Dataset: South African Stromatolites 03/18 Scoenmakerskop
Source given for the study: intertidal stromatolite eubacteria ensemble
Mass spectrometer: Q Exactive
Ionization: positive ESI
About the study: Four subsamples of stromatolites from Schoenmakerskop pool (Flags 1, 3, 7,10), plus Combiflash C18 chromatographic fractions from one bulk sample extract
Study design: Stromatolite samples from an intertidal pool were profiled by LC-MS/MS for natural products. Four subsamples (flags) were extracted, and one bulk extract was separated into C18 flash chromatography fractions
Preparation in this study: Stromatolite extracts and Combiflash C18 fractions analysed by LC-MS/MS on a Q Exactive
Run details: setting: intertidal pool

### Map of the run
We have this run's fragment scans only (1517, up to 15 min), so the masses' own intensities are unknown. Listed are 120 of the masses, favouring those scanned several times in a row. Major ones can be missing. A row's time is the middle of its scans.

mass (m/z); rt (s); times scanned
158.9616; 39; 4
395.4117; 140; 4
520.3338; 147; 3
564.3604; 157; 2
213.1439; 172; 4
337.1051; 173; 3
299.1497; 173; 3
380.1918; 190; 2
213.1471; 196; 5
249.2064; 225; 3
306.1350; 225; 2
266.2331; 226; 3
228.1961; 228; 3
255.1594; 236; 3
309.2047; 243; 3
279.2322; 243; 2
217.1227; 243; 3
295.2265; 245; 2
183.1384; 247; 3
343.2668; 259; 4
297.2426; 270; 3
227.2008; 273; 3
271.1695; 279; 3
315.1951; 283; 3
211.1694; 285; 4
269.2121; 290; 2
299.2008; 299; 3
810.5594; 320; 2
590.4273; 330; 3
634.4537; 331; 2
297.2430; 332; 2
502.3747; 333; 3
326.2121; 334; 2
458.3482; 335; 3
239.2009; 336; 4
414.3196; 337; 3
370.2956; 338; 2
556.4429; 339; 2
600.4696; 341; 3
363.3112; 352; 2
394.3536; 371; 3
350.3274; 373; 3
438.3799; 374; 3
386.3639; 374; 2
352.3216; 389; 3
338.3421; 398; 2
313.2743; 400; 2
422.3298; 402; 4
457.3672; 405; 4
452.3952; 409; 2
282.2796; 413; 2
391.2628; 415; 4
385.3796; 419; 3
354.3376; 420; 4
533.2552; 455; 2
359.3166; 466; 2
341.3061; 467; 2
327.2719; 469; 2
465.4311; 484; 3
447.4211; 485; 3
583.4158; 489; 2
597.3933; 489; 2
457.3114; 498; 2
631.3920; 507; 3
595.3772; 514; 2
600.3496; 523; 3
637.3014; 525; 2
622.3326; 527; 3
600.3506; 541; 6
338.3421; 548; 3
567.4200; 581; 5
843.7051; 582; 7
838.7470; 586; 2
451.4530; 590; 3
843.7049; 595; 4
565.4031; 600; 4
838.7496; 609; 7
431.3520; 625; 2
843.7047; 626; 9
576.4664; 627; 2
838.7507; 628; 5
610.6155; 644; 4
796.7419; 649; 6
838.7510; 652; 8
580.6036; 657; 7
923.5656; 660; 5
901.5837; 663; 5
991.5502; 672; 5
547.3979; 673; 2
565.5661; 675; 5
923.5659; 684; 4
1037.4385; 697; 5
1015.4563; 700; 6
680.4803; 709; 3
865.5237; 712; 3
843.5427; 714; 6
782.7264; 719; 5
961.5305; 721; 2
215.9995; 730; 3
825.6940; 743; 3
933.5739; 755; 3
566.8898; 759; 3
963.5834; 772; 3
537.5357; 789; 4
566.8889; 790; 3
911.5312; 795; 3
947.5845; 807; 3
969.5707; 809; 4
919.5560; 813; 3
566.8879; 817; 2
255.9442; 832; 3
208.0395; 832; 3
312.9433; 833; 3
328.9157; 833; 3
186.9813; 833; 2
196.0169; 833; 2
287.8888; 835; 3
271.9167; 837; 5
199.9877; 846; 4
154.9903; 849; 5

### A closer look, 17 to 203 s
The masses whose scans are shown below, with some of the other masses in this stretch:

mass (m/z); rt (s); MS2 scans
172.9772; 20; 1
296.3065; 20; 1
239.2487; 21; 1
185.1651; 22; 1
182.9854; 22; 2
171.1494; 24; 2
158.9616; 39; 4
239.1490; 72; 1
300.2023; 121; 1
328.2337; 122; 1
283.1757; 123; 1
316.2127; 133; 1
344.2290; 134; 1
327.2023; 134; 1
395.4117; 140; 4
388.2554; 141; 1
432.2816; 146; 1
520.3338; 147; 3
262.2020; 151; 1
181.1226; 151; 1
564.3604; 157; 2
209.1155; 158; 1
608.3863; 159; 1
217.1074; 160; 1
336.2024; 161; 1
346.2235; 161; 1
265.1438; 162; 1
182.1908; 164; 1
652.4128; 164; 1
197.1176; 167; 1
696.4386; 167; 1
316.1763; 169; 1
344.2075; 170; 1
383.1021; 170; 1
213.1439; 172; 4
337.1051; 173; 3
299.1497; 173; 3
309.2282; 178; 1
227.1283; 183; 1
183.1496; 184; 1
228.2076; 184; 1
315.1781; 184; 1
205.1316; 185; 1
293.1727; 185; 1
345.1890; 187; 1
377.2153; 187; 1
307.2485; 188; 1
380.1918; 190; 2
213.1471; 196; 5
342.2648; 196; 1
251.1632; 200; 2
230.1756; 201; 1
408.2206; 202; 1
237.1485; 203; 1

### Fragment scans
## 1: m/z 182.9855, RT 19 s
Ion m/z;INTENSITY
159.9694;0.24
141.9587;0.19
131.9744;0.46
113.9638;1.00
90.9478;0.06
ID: Likely inorganic or metal-containing ion.

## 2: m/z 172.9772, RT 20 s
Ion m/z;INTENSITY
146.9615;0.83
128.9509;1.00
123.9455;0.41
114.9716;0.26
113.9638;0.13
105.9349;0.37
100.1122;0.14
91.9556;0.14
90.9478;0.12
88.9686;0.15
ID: Likely inorganic or metal-containing ion.

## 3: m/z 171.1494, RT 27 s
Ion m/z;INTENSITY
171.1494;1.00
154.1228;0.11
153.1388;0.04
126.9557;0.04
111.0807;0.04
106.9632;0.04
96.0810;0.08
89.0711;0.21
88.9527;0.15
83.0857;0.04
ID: Likely formula C9H18N2O ([M+H]+, ion C9H19N2O+).
Peak formulas, by exact mass: 83.0857 = C6H11+ (loss of C3H8N2O); 89.0711 = C3H9N2O+ (loss of C6H10); 96.0810 = C6H10N+ (loss of C3H9NO); 111.0807 = C7H11O+ (loss of C2H8N2); 153.1388 = C9H17N2+ (loss of H2O); 154.1228 = C9H16NO+ (loss of NH3); 171.1494 = precursor

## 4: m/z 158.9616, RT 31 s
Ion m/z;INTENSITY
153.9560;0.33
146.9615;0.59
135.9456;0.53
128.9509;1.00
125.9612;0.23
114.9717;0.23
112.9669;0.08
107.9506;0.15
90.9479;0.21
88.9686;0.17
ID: Likely salt cluster ion.

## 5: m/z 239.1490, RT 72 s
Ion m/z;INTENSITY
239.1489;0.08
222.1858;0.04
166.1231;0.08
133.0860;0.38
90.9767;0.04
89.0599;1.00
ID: Likely pentaethylene glycol, OCCOCCOCCOCCOCCO (C10H22O6, [M+H]+).
Peak formulas, by exact mass: 89.0599 = C4H9O2+ (piece *CCOCCO); 133.0860 = C6H13O3+ (piece *CCOCCOCCO); 239.1489 = precursor
Structure candidates for C10H22O6 [M+H]+, most likely first: pentaethylene glycol, OCCOCCOCCOCCOCCO (82%); other (18%)

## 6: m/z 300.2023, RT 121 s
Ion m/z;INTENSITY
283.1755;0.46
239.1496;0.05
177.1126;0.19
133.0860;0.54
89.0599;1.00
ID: [M+NH4]+ of C12H26O7; best candidate, uncertain: Hexaethylene glycol, OCCOCCOCCOCCOCCOCCO.
Peak formulas, by exact mass: 89.0599 = C4H9O2+; 133.0860 = C6H13O3+; 239.1496 = C10H23O6+ (loss of C2H7NO); 283.1755 = C12H27O7+ (loss of NH3)
Structure candidates for C12H26O7 [M+NH4]+, most likely first: Hexaethylene glycol, OCCOCCOCCOCCOCCOCCO (67%); other (33%)

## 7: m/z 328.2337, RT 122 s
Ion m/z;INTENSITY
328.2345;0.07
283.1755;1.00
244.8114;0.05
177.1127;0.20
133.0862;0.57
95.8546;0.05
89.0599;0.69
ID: Likely formula C14H30O7 ([M+NH4]+, ion C14H34NO7+).
Peak formulas, by exact mass: 89.0599 = C4H9O2+; 133.0862 = C6H13O3+; 177.1127 = C8H17O4+; 283.1755 = C12H27O7+ (loss of C2H7N); 328.2345 = precursor
Structure candidates for C14H30O7 [M+NH4]+, most likely first: CCOCCOCCOCCOCCOCCOCCO (49%); other (51%)

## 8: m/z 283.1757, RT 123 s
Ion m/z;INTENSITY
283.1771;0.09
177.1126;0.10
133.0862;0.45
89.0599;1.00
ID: Comes out with scan 6, and the two masses fit one molecule, C12H26O7, as [M+NH4]+ there and [M+H]+ here. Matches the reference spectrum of Hexaethylene glycol. Formula C12H26O7, ion [M+H]+, structure OCCOCCOCCOCCOCCOCCO.
Peak formulas, by exact mass: 89.0599 = C4H9O2+ (piece *CCOCCO); 133.0862 = C6H13O3+ (piece *CCOCCOCCO); 177.1126 = C8H17O4+ (piece *CCOCCOCCOCCO); 283.1771 = precursor

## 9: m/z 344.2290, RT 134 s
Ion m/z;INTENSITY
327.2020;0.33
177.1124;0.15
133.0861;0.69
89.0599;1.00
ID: Likely heptaethylene glycol, OCCOCCOCCOCCOCCOCCOCCO (C14H30O8, [M+NH4]+).
Peak formulas, by exact mass: 89.0599 = C4H9O2+ (piece *CCOCCO); 133.0861 = C6H13O3+ (piece *CCOCCOCCO); 177.1124 = C8H17O4+ (piece *CCOCCOCCOCCO); 327.2020 = C14H31O8+ (loss of NH3)
Structure candidates for C14H30O8 [M+NH4]+, most likely first: heptaethylene glycol, OCCOCCOCCOCCOCCOCCOCCO (79%); other (21%)

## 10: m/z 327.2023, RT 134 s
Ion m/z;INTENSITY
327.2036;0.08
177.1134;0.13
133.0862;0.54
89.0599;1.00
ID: Elutes with scan 9, and the two masses fit one molecule, C14H30O8, as [M+NH4]+ there and [M+H]+ here. Likely heptaethylene glycol, OCCOCCOCCOCCOCCOCCOCCO (C14H30O8, [M+H]+).
Peak formulas, by exact mass: 89.0599 = C4H9O2+ (piece *CCOCCO); 133.0862 = C6H13O3+ (piece *CCOCCOCCO); 177.1134 = C8H17O4+ (piece *CCOCCOCCOCCO); 327.2036 = precursor
Structure candidates for C14H30O8 [M+H]+, most likely first: heptaethylene glycol, OCCOCCOCCOCCOCCOCCOCCO (78%); other (22%)

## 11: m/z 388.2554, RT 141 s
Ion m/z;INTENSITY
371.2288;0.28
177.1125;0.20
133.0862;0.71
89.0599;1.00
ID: Likely Octaethylene glycol, OCCOCCOCCOCCOCCOCCOCCOCCO (C16H34O9, [M+NH4]+).
Peak formulas, by exact mass: 89.0599 = C4H9O2+ (piece *CCOCCO); 133.0862 = C6H13O3+ (piece *CCOCCOCCO); 177.1125 = C8H17O4+ (piece *CCOCCOCCOCCO); 371.2288 = C16H35O9+ (loss of NH3)
Structure candidates for C16H34O9 [M+NH4]+, most likely first: Octaethylene glycol, OCCOCCOCCOCCOCCOCCOCCOCCO (78%); other (22%)

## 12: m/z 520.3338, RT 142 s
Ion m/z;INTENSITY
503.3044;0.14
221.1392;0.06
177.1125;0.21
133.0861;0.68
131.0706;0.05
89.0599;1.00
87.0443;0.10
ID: Neutral formula C22H46O12 ([M+NH4]+); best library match undecaethylene glycol, SMILES OCCOCCOCCOCCOCCOCCOCCOCCOCCOCCOCCO.
Peak formulas, by exact mass: 87.0443 = C4H7O2+; 89.0599 = C4H9O2+ (piece *CCOCCO); 131.0706 = C6H11O3+; 133.0861 = C6H13O3+ (piece *CCOCCOCCO); 177.1125 = C8H17O4+ (piece *CCOCCOCCOCCO); 221.1392 = C10H21O5+ (piece *CCOCCOCCOCCOCCO)

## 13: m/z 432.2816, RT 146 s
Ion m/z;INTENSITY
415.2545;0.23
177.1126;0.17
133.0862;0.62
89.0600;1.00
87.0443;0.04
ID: Likely Nonaethylene glycol, OCCOCCOCCOCCOCCOCCOCCOCCOCCO (C18H38O10, [M+NH4]+).
Peak formulas, by exact mass: 87.0443 = C4H7O2+; 89.0600 = C4H9O2+ (piece *CCOCCO); 133.0862 = C6H13O3+ (piece *CCOCCOCCO); 177.1126 = C8H17O4+ (piece *CCOCCOCCOCCO); 415.2545 = C18H39O10+ (loss of NH3)
Structure candidates for C18H38O10 [M+NH4]+, most likely first: Nonaethylene glycol, OCCOCCOCCOCCOCCOCCOCCOCCOCCO (75%); other (25%)

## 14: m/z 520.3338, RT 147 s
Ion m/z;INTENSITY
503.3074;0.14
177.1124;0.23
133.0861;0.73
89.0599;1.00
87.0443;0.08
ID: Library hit: undecaethylene glycol; C22H46O12; [M+NH4]+; C(COCCOCCOCCO)OCCOCCOCCOCCOCCOCCOCCO.
Peak formulas, by exact mass: 87.0443 = C4H7O2+; 89.0599 = C4H9O2+ (piece *CCOCCO); 133.0861 = C6H13O3+ (piece *CCOCCOCCO); 177.1124 = C8H17O4+ (piece *CCOCCOCCOCCO); 503.3074 = C22H47O12+ (loss of NH3)

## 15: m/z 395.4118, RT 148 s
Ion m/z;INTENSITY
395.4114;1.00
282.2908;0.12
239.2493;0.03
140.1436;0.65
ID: Likely HALS: 61260-55-7, CC1(C)CC(NCCCCCCNC2CC(C)(C)NC(C)(C)C2)CC(C)(C)N1 (C24H50N4, [M+H]+).
Peak formulas, by exact mass: 140.1436 = C9H18N+ (piece *C1CC(C)(C)NC(C)(C)C1); 239.2493 = C15H31N2+ (piece *CCCCCCNC1CC(C)(C)NC(C)(C)C1); 282.2908 = C17H36N3+; 395.4114 = precursor
Structure candidates for C24H50N4 [M+H]+, most likely first: HALS: 61260-55-7, CC1(C)CC(NCCCCCCNC2CC(C)(C)NC(C)(C)C2)CC(C)(C)N1 (74%); CC1NC(C)(C)CC(NCCCCCCNC2CC(C)(C)NC(C)C2C)C1C (5%); other (21%)

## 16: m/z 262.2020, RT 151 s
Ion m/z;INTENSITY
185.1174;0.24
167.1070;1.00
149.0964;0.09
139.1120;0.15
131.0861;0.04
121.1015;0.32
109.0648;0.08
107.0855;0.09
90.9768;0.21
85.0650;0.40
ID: Likely formula C13H24O4 ([M+NH4]+, ion C13H28NO4+).
Peak formulas, by exact mass: 85.0650 = C5H9O+; 107.0855 = C8H11+; 109.0648 = C7H9O+; 121.1015 = C9H13+; 131.0861 = C10H11+; 139.1120 = C9H15O+; 149.0964 = C10H13O+; 167.1070 = C10H15O2+; 185.1174 = C10H17O3+

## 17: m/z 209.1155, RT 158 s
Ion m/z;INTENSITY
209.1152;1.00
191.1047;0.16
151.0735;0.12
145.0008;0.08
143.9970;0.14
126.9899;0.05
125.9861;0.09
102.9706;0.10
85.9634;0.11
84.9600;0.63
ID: Best ion formula, uncertain: C10H18NaO3+. This scan alone may not settle the call.

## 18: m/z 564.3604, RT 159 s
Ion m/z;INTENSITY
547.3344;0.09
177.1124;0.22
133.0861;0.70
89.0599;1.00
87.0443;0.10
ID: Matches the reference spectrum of dodecaethylene glycol. Formula C24H50O13, ion [M+NH4]+, structure OCCOCCOCCOCCOCCOCCOCCOCCOCCOCCOCCOCCO.
Peak formulas, by exact mass: 87.0443 = C4H7O2+; 89.0599 = C4H9O2+ (piece *CCOCCO); 133.0861 = C6H13O3+ (piece *CCOCCOCCO); 177.1124 = C8H17O4+ (piece *CCOCCOCCOCCO); 547.3344 = C24H51O13+ (loss of NH3)

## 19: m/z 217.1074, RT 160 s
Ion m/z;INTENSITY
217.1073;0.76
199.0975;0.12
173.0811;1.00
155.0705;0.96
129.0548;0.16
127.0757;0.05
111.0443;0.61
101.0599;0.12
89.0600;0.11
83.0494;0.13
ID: [M+H]+ of C10H16O5; best candidate, uncertain: Lactone G (AA-DEG), O=C1CCCCC(=O)OCCOCCO1.
Peak formulas, by exact mass: 83.0494 = C5H7O+; 89.0600 = C4H9O2+; 101.0599 = C5H9O2+; 111.0443 = C6H7O2+; 127.0757 = C7H11O2+ (loss of C3H6O3); 129.0548 = C6H9O3+ (loss of C4H8O2); 155.0705 = C8H11O3+ (loss of C2H6O2); 173.0811 = C8H13O4+ (loss of C2H4O); 199.0975 = C10H15O4+ (loss of H2O); 217.1073 = precursor
Structure candidates for C10H16O5 [M+H]+, most likely first: Lactone G (AA-DEG), O=C1CCCCC(=O)OCCOCCO1 (62%); other (38%)

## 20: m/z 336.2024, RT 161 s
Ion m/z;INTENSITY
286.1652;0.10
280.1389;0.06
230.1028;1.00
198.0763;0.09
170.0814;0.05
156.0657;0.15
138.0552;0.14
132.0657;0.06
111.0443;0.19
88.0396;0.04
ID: Small ions: 132.0657 C5H10NO3+, 111.0443 C6H7O2+. Formula candidates: C15H30NO7+, score 0.26.

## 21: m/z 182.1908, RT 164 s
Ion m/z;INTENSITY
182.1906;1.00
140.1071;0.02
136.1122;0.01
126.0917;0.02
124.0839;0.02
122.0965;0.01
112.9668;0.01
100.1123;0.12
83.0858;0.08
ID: Formula candidates: C12H24N+, score 0.71. The first would be C12H23N as [M+H]+. Assuming C12H24N+: fragment formulas: 100.1123 C6H14N+, 83.0858 C6H11+.

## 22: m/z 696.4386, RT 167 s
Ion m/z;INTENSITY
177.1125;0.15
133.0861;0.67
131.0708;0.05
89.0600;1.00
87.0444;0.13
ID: Likely HO-PEG15-OH, OCCOCCOCCOCCOCCOCCOCCOCCOCCOCCOCCOCCOCCOCCOCCO (C30H62O16, [M+NH4]+).
Peak formulas, by exact mass: 87.0444 = C4H7O2+; 89.0600 = C4H9O2+ (piece *CCOCCO); 131.0708 = C6H11O3+; 133.0861 = C6H13O3+ (piece *CCOCCOCCO); 177.1125 = C8H17O4+ (piece *CCOCCOCCOCCO)
Structure candidates for C30H62O16 [M+NH4]+, most likely first: HO-PEG15-OH, OCCOCCOCCOCCOCCOCCOCCOCCOCCOCCOCCOCCOCCOCCOCCO (89%); other (11%)

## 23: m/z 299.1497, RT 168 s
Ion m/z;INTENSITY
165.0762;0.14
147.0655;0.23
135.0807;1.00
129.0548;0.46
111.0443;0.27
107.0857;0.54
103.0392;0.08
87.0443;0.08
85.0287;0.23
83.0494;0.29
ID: Likely formula C15H22O6 ([M+H]+, ion C15H23O6+).
Peak formulas, by exact mass: 83.0494 = C5H7O+; 85.0287 = C4H5O2+; 87.0443 = C4H7O2+; 103.0392 = C4H7O3+; 107.0857 = C8H11+; 111.0443 = C6H7O2+; 129.0548 = C6H9O3+; 135.0807 = C9H11O+; 147.0655 = C6H11O4+; 165.0762 = C6H13O5+
Structure candidates for C15H22O6 [M+H]+, most likely first: Cc1ccc(C2OCC(O)C(C(O)C(O)CO)O2)cc1C (17%); Cc1ccc(C2OC(CO)C(O)C(C(O)CO)O2)cc1C (8%); Cc1ccc(C2OCC(O)C(C(O)C(O)CO)O2)c(C)c1 (6%); other (69%)

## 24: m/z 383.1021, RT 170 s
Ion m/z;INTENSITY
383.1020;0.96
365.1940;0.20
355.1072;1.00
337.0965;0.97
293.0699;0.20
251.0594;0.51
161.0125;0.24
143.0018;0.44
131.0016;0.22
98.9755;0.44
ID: Neutral losses: CO to 355.1072, CH2O2 to 337.0965, C5H8O4 to 251.0594. Formula candidates: C15H19N4O6S+, score 0.50.

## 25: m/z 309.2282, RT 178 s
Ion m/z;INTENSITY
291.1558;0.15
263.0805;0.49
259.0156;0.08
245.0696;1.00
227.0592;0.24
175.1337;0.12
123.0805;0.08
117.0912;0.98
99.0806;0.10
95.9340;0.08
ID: Likely formula C15H32O6 ([M+H]+, ion C15H33O6+).

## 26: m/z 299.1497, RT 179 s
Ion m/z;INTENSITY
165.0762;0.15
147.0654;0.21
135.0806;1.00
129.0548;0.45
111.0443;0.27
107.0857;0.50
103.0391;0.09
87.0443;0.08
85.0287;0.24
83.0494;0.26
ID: Likely formula C15H22O6 ([M+H]+, ion C15H23O6+).
Peak formulas, by exact mass: 83.0494 = C5H7O+; 85.0287 = C4H5O2+; 87.0443 = C4H7O2+; 103.0391 = C4H7O3+; 107.0857 = C8H11+; 111.0443 = C6H7O2+; 129.0548 = C6H9O3+; 135.0806 = C9H11O+; 147.0654 = C6H11O4+; 165.0762 = C6H13O5+
Structure candidates for C15H22O6 [M+H]+, most likely first: Cc1ccc(C2OCC(O)C(C(O)C(O)CO)O2)cc1C (17%); Cc1ccc(C2OC(CO)C(O)C(C(O)CO)O2)cc1C (8%); Cc1ccc(C2OCC(O)C(C(O)C(O)CO)O2)c(C)c1 (6%); other (69%)

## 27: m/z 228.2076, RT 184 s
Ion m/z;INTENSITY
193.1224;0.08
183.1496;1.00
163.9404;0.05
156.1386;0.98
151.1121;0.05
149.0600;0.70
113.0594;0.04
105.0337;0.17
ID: Best ion formula, uncertain: C12H26N3O+. This scan alone may not settle the call.
Peak formulas, by exact mass: 105.0337 = C7H5O+; 156.1386 = C9H18NO+ (loss of C3H8N2); 183.1496 = C10H19N2O+ (loss of C2H7N)

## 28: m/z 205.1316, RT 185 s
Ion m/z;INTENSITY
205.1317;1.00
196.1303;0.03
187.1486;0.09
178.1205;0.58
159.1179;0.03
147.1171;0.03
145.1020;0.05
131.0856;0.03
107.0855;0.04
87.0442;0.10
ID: Likely formula C10H18N2O ([M+Na]+, ion C10H18N2NaO+). This ion alone may not settle the call.
Peak formulas, by exact mass: 107.0855 = C8H11+ (loss of C2H7N2NaO); 131.0856 = C10H11+; 178.1205 = C9H17NNaO+ (loss of HCN); 205.1317 = precursor

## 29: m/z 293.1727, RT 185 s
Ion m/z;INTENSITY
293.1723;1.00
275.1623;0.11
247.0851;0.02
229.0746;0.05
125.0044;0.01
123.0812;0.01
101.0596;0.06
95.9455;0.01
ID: Best ion formula, uncertain: C15H26NaO4+. This scan alone may not settle the call.
Peak formulas, by exact mass: 101.0596 = C5H9O2+; 123.0812 = C8H11O+; 275.1623 = C15H24NaO3+ (loss of H2O); 293.1723 = precursor

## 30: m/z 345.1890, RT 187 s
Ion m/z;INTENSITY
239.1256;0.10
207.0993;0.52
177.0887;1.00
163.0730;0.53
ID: Best ion formula, uncertain: C13H25N6O5+. This ion alone may not settle the call.
Peak formulas, by exact mass: 163.0730 = C6H7N6+; 177.0887 = C7H9N6+; 239.1256 = C9H15N6O2+

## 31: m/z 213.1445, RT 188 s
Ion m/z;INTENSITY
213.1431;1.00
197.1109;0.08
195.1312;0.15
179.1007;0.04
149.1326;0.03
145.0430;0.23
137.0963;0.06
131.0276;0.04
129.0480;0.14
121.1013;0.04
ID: Not annotated.

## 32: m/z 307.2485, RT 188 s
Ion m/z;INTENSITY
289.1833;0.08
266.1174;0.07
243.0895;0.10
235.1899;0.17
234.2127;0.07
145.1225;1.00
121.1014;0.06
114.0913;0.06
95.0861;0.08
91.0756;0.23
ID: Likely formula C16H34O5 ([M+H]+, ion C16H35O5+).
Peak formulas, by exact mass: 91.0756 = C4H11O2+; 95.0861 = C7H11+; 121.1014 = C9H13+; 145.1225 = C8H17O2+; 235.1899 = C12H27O4+ (loss of C4H8O)
Structure candidates for C16H34O5 [M+H]+, most likely first: 4-[4-[4-(4-hydroxybutoxy)butoxy]butoxy]butan-1-ol, OCCCCOCCCCOCCCCOCCCCO (13%); other (87%)

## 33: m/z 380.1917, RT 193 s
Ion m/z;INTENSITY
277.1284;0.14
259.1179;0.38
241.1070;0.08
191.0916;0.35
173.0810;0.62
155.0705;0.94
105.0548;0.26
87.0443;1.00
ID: Likely formula C16H26O9 ([M+NH4]+, ion C16H30NO9+). Class: Carboxylic acids and derivatives.
Peak formulas, by exact mass: 87.0443 = C4H7O2+; 105.0548 = C4H9O3+; 155.0705 = C8H11O3+; 173.0810 = C8H13O4+; 191.0916 = C8H15O5+; 259.1179 = C12H19O6+; 277.1284 = C12H21O7+
Structure candidates for C16H26O9 [M+NH4]+, most likely first: CC(O)CC(=O)OC(C)CC(=O)OC(C)CC(=O)OC(C)CC(=O)O (52%); other (48%)

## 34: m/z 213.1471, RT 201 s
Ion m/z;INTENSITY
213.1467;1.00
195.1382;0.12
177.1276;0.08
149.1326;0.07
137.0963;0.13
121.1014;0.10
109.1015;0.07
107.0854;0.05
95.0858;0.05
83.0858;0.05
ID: Small ions: 149.1326 C11H17+, 137.0963 C9H13O+, 121.1014 C9H13+, 109.1015 C8H13+, 107.0854 C8H11+, 95.0858 C7H11+, 83.0858 C6H11+.

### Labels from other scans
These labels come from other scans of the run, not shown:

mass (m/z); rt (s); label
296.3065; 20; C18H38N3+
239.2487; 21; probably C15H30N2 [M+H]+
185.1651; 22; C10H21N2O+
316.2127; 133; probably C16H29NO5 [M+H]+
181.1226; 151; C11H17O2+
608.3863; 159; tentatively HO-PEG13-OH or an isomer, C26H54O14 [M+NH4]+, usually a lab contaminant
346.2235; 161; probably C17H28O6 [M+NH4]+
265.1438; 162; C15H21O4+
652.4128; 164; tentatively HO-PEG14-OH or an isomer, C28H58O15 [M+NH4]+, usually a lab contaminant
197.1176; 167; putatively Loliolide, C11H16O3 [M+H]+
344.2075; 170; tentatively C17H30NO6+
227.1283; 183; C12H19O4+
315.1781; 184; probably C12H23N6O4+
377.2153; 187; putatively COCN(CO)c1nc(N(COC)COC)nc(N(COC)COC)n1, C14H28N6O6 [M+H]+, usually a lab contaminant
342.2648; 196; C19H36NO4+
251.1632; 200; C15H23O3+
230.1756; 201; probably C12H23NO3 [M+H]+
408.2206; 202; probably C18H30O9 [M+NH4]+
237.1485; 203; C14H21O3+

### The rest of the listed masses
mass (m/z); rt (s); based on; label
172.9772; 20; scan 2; probably an inorganic or metal-containing ion
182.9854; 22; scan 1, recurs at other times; probably an inorganic or metal-containing ion (perhaps background, or a peak's tail)
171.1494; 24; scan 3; probably C9H18N2O [M+H]+
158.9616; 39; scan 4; probably a salt cluster ion
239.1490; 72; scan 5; likely pentaethylene glycol, C10H22O6 [M+H]+, usually a lab contaminant
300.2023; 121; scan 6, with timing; probably [M+NH4]+ of the molecule that gives 283.1757 (putatively Hexaethylene glycol), usually a lab contaminant
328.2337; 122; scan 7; probably C14H30O7 [M+NH4]+
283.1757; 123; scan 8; putatively Hexaethylene glycol, C12H26O7 [M+H]+, usually a lab contaminant
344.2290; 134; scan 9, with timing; probably [M+NH4]+ of the molecule that gives 327.2023 (likely heptaethylene glycol), usually a lab contaminant
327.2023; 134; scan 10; likely heptaethylene glycol, C14H30O8 [M+H]+, usually a lab contaminant
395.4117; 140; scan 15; likely HALS: 61260-55-7, C24H50N4 [M+H]+, usually a lab contaminant
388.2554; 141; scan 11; likely Octaethylene glycol, C16H34O9 [M+NH4]+, usually a lab contaminant
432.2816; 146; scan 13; likely Nonaethylene glycol, C18H38O10 [M+NH4]+, usually a lab contaminant
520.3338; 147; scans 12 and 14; putatively undecaethylene glycol, C22H46O12 [M+NH4]+, usually a lab contaminant
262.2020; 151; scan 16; probably C13H24O4 [M+NH4]+
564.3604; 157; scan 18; putatively dodecaethylene glycol, C24H50O13 [M+NH4]+, usually a lab contaminant
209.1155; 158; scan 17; tentatively C10H18NaO3+
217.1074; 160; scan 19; tentatively Lactone G (AA-DEG), C10H16O5 [M+H]+, usually a lab contaminant
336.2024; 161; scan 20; not assigned
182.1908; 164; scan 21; not assigned
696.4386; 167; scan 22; likely HO-PEG15-OH, C30H62O16 [M+NH4]+, usually a lab contaminant
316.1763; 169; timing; probably [M+NH4]+ of the molecule that gives 299.1497 (C15H22O6)
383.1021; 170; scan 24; not assigned
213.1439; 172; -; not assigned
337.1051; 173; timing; probably [M+K]+ of the molecule that gives 299.1497 (C15H22O6)
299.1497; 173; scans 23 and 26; probably C15H22O6 [M+H]+
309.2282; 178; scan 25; probably C15H32O6 [M+H]+
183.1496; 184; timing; probably [M+H]+ of the molecule that gives 205.1316 (C10H18N2O)
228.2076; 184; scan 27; tentatively C12H26N3O+
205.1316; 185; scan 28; probably C10H18N2O [M+Na]+
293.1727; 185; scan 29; tentatively C15H26NaO4+
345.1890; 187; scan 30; tentatively C13H25N6O5+
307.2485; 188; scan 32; probably C16H34O5 [M+H]+
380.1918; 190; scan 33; probably C16H26O9 [M+NH4]+
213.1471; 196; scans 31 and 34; not assigned

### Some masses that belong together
- At 123 s, 2 masses probably come from one molecule, putatively Hexaethylene glycol (C12H26O7), usually a lab contaminant: 283.1757 [M+H]+ and 300.2023 [M+NH4]+.
- At 134 s, 2 masses probably come from one molecule, likely heptaethylene glycol (C14H30O8), usually a lab contaminant: 327.2023 [M+H]+ and 344.2290 [M+NH4]+.
- At 173 s, 3 masses probably come from one molecule, C15H22O6: 299.1497 [M+H]+, 316.1763 [M+NH4]+ and 337.1051 [M+K]+.
- At 185 s, 2 masses probably come from one molecule, C10H18N2O: 205.1316 [M+Na]+ and 183.1496 [M+H]+.